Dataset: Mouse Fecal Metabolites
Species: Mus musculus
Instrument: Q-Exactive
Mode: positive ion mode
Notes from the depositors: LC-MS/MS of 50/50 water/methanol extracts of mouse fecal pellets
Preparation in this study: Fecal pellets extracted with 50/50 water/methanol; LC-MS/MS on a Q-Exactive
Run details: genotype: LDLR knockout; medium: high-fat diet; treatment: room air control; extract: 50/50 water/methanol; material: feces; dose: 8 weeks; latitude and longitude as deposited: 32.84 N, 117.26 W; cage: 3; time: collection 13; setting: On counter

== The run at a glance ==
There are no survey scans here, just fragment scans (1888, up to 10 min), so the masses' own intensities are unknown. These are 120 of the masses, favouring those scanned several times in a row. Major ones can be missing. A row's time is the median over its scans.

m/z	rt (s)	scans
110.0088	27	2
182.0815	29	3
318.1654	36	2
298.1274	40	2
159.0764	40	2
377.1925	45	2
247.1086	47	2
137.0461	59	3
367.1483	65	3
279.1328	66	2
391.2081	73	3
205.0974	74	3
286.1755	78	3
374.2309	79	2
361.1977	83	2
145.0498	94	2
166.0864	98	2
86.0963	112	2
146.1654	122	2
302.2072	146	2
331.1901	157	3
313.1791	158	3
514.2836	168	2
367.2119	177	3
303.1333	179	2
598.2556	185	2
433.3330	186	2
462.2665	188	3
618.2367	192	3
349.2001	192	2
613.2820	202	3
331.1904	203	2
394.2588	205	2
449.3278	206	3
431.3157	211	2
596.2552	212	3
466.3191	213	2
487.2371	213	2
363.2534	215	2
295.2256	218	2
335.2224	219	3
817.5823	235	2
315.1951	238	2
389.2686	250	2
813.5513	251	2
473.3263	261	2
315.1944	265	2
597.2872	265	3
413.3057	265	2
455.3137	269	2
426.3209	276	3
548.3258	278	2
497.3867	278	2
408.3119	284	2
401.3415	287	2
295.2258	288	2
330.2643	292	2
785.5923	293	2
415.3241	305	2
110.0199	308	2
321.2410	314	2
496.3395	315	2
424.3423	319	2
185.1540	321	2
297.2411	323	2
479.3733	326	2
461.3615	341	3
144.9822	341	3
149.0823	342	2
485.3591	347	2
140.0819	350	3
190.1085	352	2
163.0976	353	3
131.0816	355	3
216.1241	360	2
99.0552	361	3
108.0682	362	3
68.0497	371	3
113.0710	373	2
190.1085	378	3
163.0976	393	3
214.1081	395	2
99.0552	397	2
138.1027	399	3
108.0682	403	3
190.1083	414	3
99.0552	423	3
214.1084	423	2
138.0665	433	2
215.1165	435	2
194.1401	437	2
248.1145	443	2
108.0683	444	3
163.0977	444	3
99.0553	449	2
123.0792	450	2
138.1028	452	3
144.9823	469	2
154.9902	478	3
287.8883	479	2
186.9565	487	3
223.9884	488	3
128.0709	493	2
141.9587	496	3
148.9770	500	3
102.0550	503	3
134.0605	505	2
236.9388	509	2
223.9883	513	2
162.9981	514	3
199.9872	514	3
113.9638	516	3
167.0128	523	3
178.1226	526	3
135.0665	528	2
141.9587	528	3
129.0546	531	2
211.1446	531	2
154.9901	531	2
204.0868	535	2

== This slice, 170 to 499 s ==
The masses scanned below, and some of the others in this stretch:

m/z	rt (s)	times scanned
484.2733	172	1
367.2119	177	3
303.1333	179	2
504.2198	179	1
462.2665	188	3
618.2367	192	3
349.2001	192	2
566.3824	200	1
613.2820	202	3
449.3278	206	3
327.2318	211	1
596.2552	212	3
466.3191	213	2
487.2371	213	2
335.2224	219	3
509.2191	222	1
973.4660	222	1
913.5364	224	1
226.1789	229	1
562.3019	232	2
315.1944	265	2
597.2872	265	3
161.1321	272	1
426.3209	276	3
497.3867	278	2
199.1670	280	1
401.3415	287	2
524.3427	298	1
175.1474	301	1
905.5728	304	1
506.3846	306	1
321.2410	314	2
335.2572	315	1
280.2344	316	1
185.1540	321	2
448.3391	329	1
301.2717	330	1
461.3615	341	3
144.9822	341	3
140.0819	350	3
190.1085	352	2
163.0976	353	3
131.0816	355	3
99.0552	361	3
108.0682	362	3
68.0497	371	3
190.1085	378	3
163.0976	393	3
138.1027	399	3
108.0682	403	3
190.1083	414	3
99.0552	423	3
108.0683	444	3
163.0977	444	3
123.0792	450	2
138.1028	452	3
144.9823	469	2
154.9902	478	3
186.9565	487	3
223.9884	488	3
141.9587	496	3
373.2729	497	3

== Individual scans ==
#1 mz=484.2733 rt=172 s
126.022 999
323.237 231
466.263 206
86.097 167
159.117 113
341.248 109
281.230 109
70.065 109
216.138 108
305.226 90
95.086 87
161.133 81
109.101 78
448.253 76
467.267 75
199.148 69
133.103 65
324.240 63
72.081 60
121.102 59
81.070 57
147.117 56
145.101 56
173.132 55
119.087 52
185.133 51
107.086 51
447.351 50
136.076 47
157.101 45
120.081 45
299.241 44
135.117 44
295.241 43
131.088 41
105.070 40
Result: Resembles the [M+H]+ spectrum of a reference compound (CC(CCC(=O)NCCS(=O)(=O)O)C1CCC2C3C=CC4CC(=O)CCC4(C)C3CC(O)C12C, m/z 496.2727); the precursor differs by -C. Formula C25H41NO6S, [M+H]+. The scaffold is a hypothesis.
Annotated peaks: 70.065: C4H8N+ | 81.070: C6H9+ | 86.097: C5H12N+ | 95.086: C7H11+ | 105.070: C8H9+ | 107.086: C8H11+ | 109.101: C8H13+ | 121.102: C9H13+ | 126.022: C2H8NO3S+ | 135.117: C10H15+ | 145.101: C11H13+ | 147.117: C11H15+ | 157.101: C12H13+ | 159.117: C12H15+ | 161.133: C12H17+ | 173.132: C13H17+ | 185.133: C14H17+ | 199.148: C15H19+ | 305.226: C23H29+ | 323.237: C23H31O+ | 341.248: C23H33O2+ | 448.253: C25H38NO4S+ (2 H2O lost) | 466.263: C25H40NO5S+ (H2O lost)

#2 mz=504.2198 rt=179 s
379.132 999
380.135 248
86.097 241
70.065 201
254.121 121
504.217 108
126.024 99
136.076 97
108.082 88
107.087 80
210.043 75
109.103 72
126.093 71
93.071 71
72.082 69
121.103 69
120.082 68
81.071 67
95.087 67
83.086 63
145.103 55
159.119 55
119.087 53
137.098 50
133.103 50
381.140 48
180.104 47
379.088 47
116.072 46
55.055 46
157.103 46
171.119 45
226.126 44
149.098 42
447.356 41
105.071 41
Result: By mass alone: 95.087 C7H11+, 93.071 C7H9+, 86.097 C5H12N+, 83.086 C6H11+, 81.071 C6H9+, 72.082 C4H10N+, 70.065 C4H8N+. Commonly read as 86.097 (leucine or isoleucine immonium), 70.065 (proline immonium), though other structures fit.

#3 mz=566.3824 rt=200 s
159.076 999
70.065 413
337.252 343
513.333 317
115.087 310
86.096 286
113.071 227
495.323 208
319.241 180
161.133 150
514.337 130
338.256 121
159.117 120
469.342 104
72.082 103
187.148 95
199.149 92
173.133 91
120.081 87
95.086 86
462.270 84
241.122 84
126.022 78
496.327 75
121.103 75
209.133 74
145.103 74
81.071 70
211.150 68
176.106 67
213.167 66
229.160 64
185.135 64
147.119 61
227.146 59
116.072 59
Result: Likely formula C30H51N3O7 ([M+H]+, ion C30H52N3O7+). Class: Steroids and steroid derivatives.
Annotated peaks: 70.065: C4H8N+ | 72.082: C4H10N+ | 81.071: C6H9+ | 86.096: C5H12N+ | 95.086: C7H11+ | 113.071: C5H9N2O+ | 115.087: C5H11N2O+ | 120.081: C8H10N+ | 159.076: C6H11N2O3+ | 159.117: C12H15+ | 161.133: C12H17+ | 173.133: C13H17+ | 187.148: C14H19+ | 199.149: C15H19+ | 209.133: C16H17+ | 211.150: C16H19+ | 229.160: C16H21O+ | 241.122: C16H17O2+ | 469.342: C29H45N2O3+ | 495.323: C30H43N2O4+ | 513.333: C30H45N2O5+ (2 H2O + NH3 lost)
Ranked candidates for C30H51N3O7 [M+H]+: Citrulline-gMCA, CC(CCC(=O)NC(CCCNC(N)=O)C(=O)O)C1CCC2C3C(O)C(O)C4CC(O)CCC4(C)C3CCC12C (in silico) (15%) | something else (85%)

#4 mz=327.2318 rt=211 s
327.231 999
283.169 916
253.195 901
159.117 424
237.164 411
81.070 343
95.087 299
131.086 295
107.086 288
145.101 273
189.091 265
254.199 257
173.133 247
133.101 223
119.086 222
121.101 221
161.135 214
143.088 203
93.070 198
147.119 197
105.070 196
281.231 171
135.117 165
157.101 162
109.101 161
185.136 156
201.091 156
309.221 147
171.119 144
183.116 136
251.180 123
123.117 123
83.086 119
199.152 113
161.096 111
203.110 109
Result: Best ion formula, uncertain: C22H31O2+.
Annotated peaks: 81.070: C6H9+ | 83.086: C6H11+ | 93.070: C7H9+ | 95.087: C7H11+ | 105.070: C8H9+ | 107.086: C8H11+ | 109.101: C8H13+ | 119.086: C9H11+ | 121.101: C9H13+ | 123.117: C9H15+ | 131.086: C10H11+ (C12H20O2 lost) | 133.101: C10H13+ (C12H18O2 lost) | 135.117: C10H15+ (C12H16O2 lost) | 145.101: C11H13+ (C11H18O2 lost) | 157.101: C12H13+ (C10H18O2 lost) | 159.117: C12H15+ (C10H16O2 lost) | 161.096: C11H13O+ (C11H18O lost) | 173.133: C13H17+ (C9H14O2 lost) | 183.116: C14H15+ (C8H16O2 lost) | 189.091: C12H13O2+ (C10H18 lost) | 201.091: C13H13O2+ (C9H18 lost) | 237.164: C18H21+ (C4H10O2 lost) | 251.180: C19H23+ (C3H8O2 lost) | 253.195: C19H25+ (C3H6O2 lost) | 283.169: C19H23O2+ (C3H8 lost) | 309.221: C22H29O+ (H2O lost) | 327.231: precursor

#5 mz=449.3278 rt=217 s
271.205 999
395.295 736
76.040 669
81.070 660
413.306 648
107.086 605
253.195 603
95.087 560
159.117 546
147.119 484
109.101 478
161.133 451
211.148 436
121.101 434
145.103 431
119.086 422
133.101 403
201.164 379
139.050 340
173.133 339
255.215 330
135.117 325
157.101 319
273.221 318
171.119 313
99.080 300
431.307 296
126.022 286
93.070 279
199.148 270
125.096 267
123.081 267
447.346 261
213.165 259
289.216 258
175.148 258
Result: The ion is C27H45O5+.
Annotated peaks: 81.070: C6H9+ | 93.070: C7H9+ | 95.087: C7H11+ | 99.080: C6H11O+ | 107.086: C8H11+ | 109.101: C8H13+ | 119.086: C9H11+ | 121.101: C9H13+ | 123.081: C8H11O+ | 125.096: C8H13O+ | 133.101: C10H13+ | 135.117: C10H15+ | 157.101: C12H13+ | 159.117: C12H15+ | 161.133: C12H17+ | 173.133: C13H17+ | 175.148: C13H19+ | 199.148: C15H19+ | 201.164: C15H21+ | 211.148: C16H19+ | 213.165: C16H21+ | 271.205: C19H27O+ (C8H18O4 lost) | 273.221: C19H29O+ (C8H16O4 lost) | 289.216: C19H29O2+ (C8H16O3 lost) | 395.295: C27H39O2+ (3 H2O lost) | 413.306: C27H41O3+ (2 H2O lost)

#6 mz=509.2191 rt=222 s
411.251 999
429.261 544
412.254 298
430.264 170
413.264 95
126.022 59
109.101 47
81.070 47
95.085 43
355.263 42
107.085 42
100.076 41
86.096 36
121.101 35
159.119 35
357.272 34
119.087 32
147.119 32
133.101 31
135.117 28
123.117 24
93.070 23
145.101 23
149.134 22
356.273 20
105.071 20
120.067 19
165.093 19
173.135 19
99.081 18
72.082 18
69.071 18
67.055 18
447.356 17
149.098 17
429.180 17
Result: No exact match. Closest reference: a known compound, CC(CCC(=O)O)C1CCC2C3C(O)CC4CC(OS(=O)(=O)O)CCC4(C)C3CC(O)C12C ([M+Na]+ 511.2336), shifted by -2.0157 (-H2). That gives C24H38O8S ([M+Na]+). The formula is firmer than the structure.
Annotated peaks: 355.263: C22H36NaO2+ (C2H2O6S lost) | 411.251: C24H36NaO4+ (H2O4S lost) | 413.264: C24H38NaO4+ (O4S lost) | 429.261: C24H38NaO5+ (SO3 lost)

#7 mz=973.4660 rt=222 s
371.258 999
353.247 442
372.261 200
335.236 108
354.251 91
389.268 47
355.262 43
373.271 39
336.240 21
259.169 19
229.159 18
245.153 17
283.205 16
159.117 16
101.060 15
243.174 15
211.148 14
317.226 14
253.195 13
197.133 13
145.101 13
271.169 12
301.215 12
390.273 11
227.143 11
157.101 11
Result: The ion is C48H77O16S2+. Class: Steroids and steroid derivatives. Another ion of the same compound would help confirm this.
Annotated peaks: 335.236: C24H31O+ | 353.247: C24H33O2+ | 355.262: C24H35O2+ | 371.258: C24H35O3+ | 389.268: C24H37O4+

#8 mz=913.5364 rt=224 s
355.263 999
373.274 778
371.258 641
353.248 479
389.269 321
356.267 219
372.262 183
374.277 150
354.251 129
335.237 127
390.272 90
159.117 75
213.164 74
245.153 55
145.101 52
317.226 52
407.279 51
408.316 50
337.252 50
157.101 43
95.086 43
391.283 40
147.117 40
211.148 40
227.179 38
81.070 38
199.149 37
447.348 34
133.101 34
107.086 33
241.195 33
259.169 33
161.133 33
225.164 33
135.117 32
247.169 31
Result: By mass alone: 159.117 C12H15+, 145.101 C11H13+.

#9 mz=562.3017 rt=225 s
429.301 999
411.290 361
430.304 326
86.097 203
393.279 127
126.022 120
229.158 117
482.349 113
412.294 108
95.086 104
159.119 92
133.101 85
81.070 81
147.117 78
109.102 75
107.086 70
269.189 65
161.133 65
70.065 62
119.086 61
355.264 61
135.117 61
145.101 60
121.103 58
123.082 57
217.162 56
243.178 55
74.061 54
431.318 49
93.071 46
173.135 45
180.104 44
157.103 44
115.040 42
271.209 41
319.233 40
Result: The ion is C27H48NO9S+. Class: Steroids and steroid derivatives.
Annotated peaks: 81.070: C6H9+ | 93.071: C7H9+ | 95.086: C7H11+ | 107.086: C8H11+ | 109.102: C8H13+ | 119.086: C9H11+ | 133.101: C10H13+ | 135.117: C10H15+ | 145.101: C11H13+ | 147.117: C11H15+ | 161.133: C12H17+ | 173.135: C10H21S+ | 180.104: C7H18NO2S+ | 217.162: C12H25OS+ | 229.158: C16H21O+ | 243.178: C14H27OS+ | 269.189: C19H25O+ | 271.209: C16H31OS+ | 355.264: C24H35O2+ | 411.290: C24H43O3S+ (C3H5NO6 lost) | 429.301: C24H45O4S+ (C3H3NO5 lost) | 431.318: C24H47O4S+ (C3HNO5 lost) | 482.349: C27H48NO6+ (SO3 lost)

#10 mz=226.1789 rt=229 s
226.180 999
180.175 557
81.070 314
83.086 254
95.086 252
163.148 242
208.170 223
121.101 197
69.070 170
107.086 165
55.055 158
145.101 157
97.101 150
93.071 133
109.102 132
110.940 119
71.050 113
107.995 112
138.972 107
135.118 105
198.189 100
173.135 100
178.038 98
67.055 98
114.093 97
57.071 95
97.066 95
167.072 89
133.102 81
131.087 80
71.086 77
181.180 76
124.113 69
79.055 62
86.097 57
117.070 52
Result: The ion is C13H24NO2+.
Annotated peaks: 55.055: C4H7+ (C9H17NO2 lost) | 57.071: C4H9+ (C9H15NO2 lost) | 67.055: C5H7+ (C8H17NO2 lost) | 69.070: C5H9+ (C8H15NO2 lost) | 71.050: C4H7O+ (C9H17NO lost) | 71.086: C5H11+ (C8H13NO2 lost) | 79.055: C6H7+ (C7H17NO2 lost) | 81.070: C6H9+ (C7H15NO2 lost) | 83.086: C6H11+ (C7H13NO2 lost) | 86.097: C5H12N+ (C8H12O2 lost) | 93.071: C7H9+ (C6H15NO2 lost) | 95.086: C7H11+ (C6H13NO2 lost) | 97.066: C6H9O+ (C7H15NO lost) | 97.101: C7H13+ (C6H11NO2 lost) | 107.086: C8H11+ (C5H13NO2 lost) | 109.102: C8H13+ (C5H11NO2 lost) | 117.070: C9H9+ | 121.101: C9H13+ (C4H11NO2 lost) | 124.113: C8H14N+ (C5H10O2 lost) | 133.102: C10H13+ | 145.101: C11H13+ | 163.148: C12H19+ (CH5NO2 lost) | 180.175: C12H22N+ (CH2O2 lost) | 208.170: C13H22NO+ (H2O lost) | 226.180: precursor
Ranked candidates: 13-amino-13-oxotridecanoic acid, NC(=O)CCCCCCCCCCCC(=O)O as [M+H-H2O]+ (in silico) (9%) | azacyclotetradecane-2,14-dione, O=C1CCCCCCCCCCCC(=O)N1 as [M+H]+ (3%) | 12-(methylamino)-12-oxododecanoic acid, CNC(=O)CCCCCCCCCCC(=O)O as [M+H-H2O]+ (3%) | something else (85%)

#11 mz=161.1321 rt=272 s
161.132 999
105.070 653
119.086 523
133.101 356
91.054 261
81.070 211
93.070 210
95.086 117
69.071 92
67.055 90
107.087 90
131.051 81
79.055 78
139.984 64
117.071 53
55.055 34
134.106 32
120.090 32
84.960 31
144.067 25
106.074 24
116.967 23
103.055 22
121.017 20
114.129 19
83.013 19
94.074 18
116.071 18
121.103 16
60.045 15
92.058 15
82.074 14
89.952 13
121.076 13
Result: The ion is C12H17+.
Annotated peaks: 55.055: C4H7+ (C8H10 lost) | 67.055: C5H7+ (C7H10 lost) | 69.071: C5H9+ (C7H8 lost) | 79.055: C6H7+ (C6H10 lost) | 81.070: C6H9+ (C6H8 lost) | 91.054: C7H7+ (C5H10 lost) | 93.070: C7H9+ (C5H8 lost) | 95.086: C7H11+ (C5H6 lost) | 105.070: C8H9+ (C4H8 lost) | 107.087: C8H11+ (C4H6 lost) | 119.086: C9H11+ (C3H6 lost) | 133.101: C10H13+ (C2H4 lost) | 161.132: precursor

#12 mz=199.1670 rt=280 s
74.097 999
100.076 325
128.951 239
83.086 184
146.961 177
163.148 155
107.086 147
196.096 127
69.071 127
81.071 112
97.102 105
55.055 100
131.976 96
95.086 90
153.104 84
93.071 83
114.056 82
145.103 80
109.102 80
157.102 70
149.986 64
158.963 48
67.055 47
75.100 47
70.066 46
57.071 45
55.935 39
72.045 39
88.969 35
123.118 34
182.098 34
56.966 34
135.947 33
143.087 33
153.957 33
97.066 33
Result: Unassigned.

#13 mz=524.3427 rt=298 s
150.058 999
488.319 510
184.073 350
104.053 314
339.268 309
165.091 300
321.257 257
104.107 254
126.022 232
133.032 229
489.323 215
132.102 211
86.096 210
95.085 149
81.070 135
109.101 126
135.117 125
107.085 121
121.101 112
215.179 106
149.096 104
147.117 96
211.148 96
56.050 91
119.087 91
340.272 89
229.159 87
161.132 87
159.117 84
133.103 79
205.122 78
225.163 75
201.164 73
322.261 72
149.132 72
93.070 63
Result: [M+H]+, C29H49NO5S, CSCCC(NC(=O)CCC(C)C1CCC2C3C(O)CC4CC(O)CCC4(C)C3CCC12C)C(=O)O, Met-CDCA [level 2].
Annotated peaks: 56.050: C3H6N+ | 81.070: C6H9+ | 86.096: C5H12N+ | 93.070: C7H9+ | 95.085: C7H11+ | 104.053: C4H10NS+ | 104.107: C5H14NO+ | 107.085: C8H11+ | 109.101: C8H13+ | 121.101: C9H13+ | 126.022: C2H8NO3S+ | 132.102: C6H14NO2+ | 133.032: C5H9O2S+ | 135.117: C10H15+ | 147.117: C11H15+ | 149.132: C11H17+ | 150.058: C5H12NO2S+ | 159.117: C12H15+ | 161.132: C12H17+ | 165.091: C10H13O2+ | 201.164: C15H21+ | 211.148: C16H19+ | 215.179: C16H23+ | 225.163: C17H21+ | 229.159: C16H21O+ | 339.268: C24H35O+ | 488.319: C29H46NO3S+ (2 H2O lost)

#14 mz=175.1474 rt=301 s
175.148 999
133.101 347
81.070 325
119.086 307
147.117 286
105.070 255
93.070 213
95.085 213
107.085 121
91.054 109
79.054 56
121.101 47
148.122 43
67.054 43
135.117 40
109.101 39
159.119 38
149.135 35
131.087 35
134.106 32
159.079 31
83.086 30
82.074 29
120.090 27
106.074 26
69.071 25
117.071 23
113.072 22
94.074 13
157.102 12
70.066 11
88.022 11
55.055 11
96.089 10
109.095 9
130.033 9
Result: The ion is C13H19+.
Annotated peaks: 67.054: C5H7+ (C8H12 lost) | 69.071: C5H9+ (C8H10 lost) | 79.054: C6H7+ (C7H12 lost) | 81.070: C6H9+ (C7H10 lost) | 83.086: C6H11+ (C7H8 lost) | 91.054: C7H7+ (C6H12 lost) | 93.070: C7H9+ (C6H10 lost) | 95.085: C7H11+ (C6H8 lost) | 105.070: C8H9+ (C5H10 lost) | 107.085: C8H11+ (C5H8 lost) | 109.101: C8H13+ (C5H6 lost) | 117.071: C9H9+ (C4H10 lost) | 119.086: C9H11+ (C4H8 lost) | 121.101: C9H13+ (C4H6 lost) | 133.101: C10H13+ (C3H6 lost) | 135.117: C10H15+ (C3H4 lost) | 147.117: C11H15+ (C2H4 lost) | 175.148: precursor

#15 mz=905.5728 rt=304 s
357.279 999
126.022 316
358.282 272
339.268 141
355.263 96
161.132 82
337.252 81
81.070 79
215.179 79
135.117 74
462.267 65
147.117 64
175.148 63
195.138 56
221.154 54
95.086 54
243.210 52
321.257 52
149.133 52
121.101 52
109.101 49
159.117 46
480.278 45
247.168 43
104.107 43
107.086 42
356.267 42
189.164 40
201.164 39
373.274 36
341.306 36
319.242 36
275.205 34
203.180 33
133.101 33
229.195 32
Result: By mass alone: 161.132 C12H17+, 149.133 C11H17+, 147.117 C11H15+, 135.117 C10H15+, 121.101 C9H13+, 95.086 C7H11+, 81.070 C6H9+.

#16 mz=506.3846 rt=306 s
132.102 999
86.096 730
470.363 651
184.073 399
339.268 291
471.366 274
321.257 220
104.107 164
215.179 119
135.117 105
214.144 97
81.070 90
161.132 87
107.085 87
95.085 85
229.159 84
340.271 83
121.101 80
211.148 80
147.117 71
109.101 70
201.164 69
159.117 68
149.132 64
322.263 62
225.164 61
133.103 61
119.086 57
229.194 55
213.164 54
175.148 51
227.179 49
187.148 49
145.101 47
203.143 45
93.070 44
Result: Neutral formula C30H51NO5 ([M+H]+); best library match Ile-DCA, SMILES CCC(C)C(NC(=O)CCC(C)C1CCC2C3CCC4CC(O)CCC4(C)C3CC(O)C12C)C(=O)O. The spectrum does not separate it from Leucine conjugated chenodeoxycholic acid (CC(C)CC(NC(=O)CCC(C)C1CCC2C3C(O)CC4CC(O)CCC4(C)C3CCC12C)C(=O)O).
Annotated peaks: 81.070: C6H9+ | 86.096: C5H12N+ | 93.070: C7H9+ | 95.085: C7H11+ | 107.085: C8H11+ | 109.101: C8H13+ | 119.086: C9H11+ | 121.101: C9H13+ | 132.102: C6H14NO2+ | 135.117: C10H15+ | 145.101: C11H13+ | 147.117: C11H15+ | 149.132: C11H17+ | 159.117: C12H15+ | 161.132: C12H17+ | 175.148: C13H19+ | 187.148: C14H19+ | 201.164: C15H21+ | 203.143: C14H19O+ | 211.148: C16H19+ | 213.164: C16H21+ | 214.144: C11H20NO3+ | 215.179: C16H23+ | 225.164: C17H21+ | 227.179: C17H23+ | 229.159: C16H21O+ | 229.194: C17H25+ | 470.363: C30H48NO3+ (2 H2O lost)

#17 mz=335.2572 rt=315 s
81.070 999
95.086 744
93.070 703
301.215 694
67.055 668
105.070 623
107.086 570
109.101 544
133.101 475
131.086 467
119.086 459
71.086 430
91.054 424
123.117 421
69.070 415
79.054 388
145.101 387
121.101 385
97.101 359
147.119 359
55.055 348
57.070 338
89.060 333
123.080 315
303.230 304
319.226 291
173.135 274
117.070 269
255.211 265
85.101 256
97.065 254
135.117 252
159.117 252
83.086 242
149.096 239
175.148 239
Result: The ion is C21H35O3+.
Annotated peaks: 55.055: C4H7+ | 57.070: C4H9+ | 67.055: C5H7+ | 69.070: C5H9+ | 71.086: C5H11+ | 79.054: C6H7+ | 81.070: C6H9+ | 83.086: C6H11+ | 85.101: C6H13+ | 91.054: C7H7+ | 93.070: C7H9+ | 95.086: C7H11+ | 97.065: C6H9O+ | 97.101: C7H13+ | 105.070: C8H9+ | 107.086: C8H11+ | 109.101: C8H13+ | 117.070: C9H9+ | 119.086: C9H11+ | 121.101: C9H13+ | 123.080: C8H11O+ | 123.117: C9H15+ | 131.086: C10H11+ | 133.101: C10H13+ | 135.117: C10H15+ | 145.101: C11H13+ (C10H22O3 lost) | 149.096: C10H13O+ (C11H22O2 lost) | 159.117: C12H15+ (C9H20O3 lost) | 175.148: C13H19+ (C8H16O3 lost) | 255.211: C19H27+ | 301.215: C20H29O2+ | 303.230: C20H31O2+ (CH4O lost) | 319.226: C20H31O3+ (CH4 lost)

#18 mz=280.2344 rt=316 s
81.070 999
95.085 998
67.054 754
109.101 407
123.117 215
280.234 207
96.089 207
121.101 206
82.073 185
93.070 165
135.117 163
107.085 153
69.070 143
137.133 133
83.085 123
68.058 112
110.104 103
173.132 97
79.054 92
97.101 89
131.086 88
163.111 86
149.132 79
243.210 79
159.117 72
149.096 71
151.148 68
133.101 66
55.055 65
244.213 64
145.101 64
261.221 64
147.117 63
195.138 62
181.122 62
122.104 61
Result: The ion is C18H31O2+. Class: Fatty Acyls. The selected precursor is its M+1 isotope peak.

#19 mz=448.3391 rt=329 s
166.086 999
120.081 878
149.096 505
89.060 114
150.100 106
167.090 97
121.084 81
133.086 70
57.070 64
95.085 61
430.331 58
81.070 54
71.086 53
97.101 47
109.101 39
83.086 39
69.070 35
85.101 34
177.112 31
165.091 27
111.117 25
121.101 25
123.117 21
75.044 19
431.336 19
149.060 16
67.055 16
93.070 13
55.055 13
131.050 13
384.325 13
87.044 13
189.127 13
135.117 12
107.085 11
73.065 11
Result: The ion is C27H46NO4+. Class: Carboxylic acids and derivatives.
Annotated peaks: 57.070: C4H9+ | 71.086: C5H11+ | 81.070: C6H9+ | 95.085: C7H11+ | 97.101: C7H13+ | 120.081: C8H10N+ | 149.096: C10H13O+ | 166.086: C9H12NO2+ | 430.331: C27H44NO3+ (H2O lost)

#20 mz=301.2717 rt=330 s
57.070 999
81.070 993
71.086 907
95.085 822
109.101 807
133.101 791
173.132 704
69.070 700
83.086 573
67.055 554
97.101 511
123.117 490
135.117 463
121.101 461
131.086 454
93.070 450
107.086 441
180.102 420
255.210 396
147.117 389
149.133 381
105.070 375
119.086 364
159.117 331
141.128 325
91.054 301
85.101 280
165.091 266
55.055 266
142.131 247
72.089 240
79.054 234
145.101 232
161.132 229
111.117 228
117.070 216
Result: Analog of FA 18:2;O; mass difference +4.0313, +H4. Ion C18H37O3+, neutral C18H36O3. The link is tentative.
Annotated peaks: 55.055: C4H7+ | 57.070: C4H9+ | 67.055: C5H7+ | 69.070: C5H9+ | 71.086: C5H11+ | 79.054: C6H7+ | 81.070: C6H9+ | 83.086: C6H11+ | 85.101: C6H13+ | 91.054: C7H7+ | 93.070: C7H9+ | 95.085: C7H11+ | 97.101: C7H13+ | 105.070: C8H9+ | 107.086: C8H11+ | 109.101: C8H13+ | 111.117: C8H15+ (C10H22O3 lost) | 119.086: C9H11+ | 121.101: C9H13+ | 123.117: C9H15+ | 133.101: C10H13+ | 135.117: C10H15+ | 147.117: C11H15+ | 149.133: C11H17+ | 161.132: C12H17+

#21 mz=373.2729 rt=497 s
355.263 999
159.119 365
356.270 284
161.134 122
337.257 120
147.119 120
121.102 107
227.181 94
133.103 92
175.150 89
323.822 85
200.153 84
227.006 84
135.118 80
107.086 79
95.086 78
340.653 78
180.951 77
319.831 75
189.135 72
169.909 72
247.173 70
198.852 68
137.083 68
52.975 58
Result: The ion is C24H37O3+. Class: Steroids and steroid derivatives.
Annotated peaks: 95.086: C7H11+ | 107.086: C8H11+ | 121.102: C9H13+ | 135.118: C10H15+ | 355.263: C24H35O2+ (H2O lost) | 356.270: C24H36O2+•

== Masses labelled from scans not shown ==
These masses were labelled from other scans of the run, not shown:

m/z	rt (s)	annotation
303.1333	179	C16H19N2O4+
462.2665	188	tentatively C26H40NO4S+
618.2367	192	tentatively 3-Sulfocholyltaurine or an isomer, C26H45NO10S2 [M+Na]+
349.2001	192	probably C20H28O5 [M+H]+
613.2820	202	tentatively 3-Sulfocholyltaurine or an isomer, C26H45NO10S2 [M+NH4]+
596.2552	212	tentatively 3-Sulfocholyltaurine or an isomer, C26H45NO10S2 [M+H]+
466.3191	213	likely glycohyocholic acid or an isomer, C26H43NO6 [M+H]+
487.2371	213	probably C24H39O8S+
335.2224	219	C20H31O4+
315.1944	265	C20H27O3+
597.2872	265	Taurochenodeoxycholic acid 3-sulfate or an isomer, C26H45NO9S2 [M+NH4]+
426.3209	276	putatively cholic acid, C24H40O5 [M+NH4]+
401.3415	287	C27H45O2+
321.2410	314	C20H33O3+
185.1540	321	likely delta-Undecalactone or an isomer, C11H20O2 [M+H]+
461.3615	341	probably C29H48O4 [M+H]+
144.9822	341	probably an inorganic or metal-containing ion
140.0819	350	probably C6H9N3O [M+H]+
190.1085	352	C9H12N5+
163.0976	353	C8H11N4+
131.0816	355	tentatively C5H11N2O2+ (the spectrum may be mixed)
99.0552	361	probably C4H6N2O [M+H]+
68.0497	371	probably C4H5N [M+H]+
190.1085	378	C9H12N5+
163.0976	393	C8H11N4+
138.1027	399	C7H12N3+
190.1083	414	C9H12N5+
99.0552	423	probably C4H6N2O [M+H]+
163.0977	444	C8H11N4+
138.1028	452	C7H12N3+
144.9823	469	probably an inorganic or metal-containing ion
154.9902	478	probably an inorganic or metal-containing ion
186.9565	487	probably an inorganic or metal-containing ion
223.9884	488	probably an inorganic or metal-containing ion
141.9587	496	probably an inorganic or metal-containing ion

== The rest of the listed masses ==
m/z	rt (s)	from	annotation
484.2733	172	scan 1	probably C25H41NO6S [M+H]+
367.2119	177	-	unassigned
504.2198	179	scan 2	unassigned
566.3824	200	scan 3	probably C30H51N3O7 [M+H]+
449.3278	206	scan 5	C27H45O5+
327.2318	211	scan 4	tentatively C22H31O2+
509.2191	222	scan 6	probably C24H38O8S [M+Na]+
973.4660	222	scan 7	probably C48H77O16S2+
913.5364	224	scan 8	unassigned
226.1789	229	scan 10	C13H24NO2+
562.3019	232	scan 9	C27H48NO9S+
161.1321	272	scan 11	C12H17+
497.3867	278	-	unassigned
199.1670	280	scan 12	unassigned
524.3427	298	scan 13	putatively Met-CDCA, C29H49NO5S [M+H]+
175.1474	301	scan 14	C13H19+
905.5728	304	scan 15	unassigned
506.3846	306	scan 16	putatively Ile-DCA or an isomer, C30H51NO5 [M+H]+
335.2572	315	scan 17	C21H35O3+
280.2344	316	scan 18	perhaps an isotope peak of C18H31O2+
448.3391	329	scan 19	C27H46NO4+
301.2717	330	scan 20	C18H37O3+
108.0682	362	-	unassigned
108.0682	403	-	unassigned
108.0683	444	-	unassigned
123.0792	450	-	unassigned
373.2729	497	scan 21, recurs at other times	C24H37O3+ (perhaps background, or a peak's tail)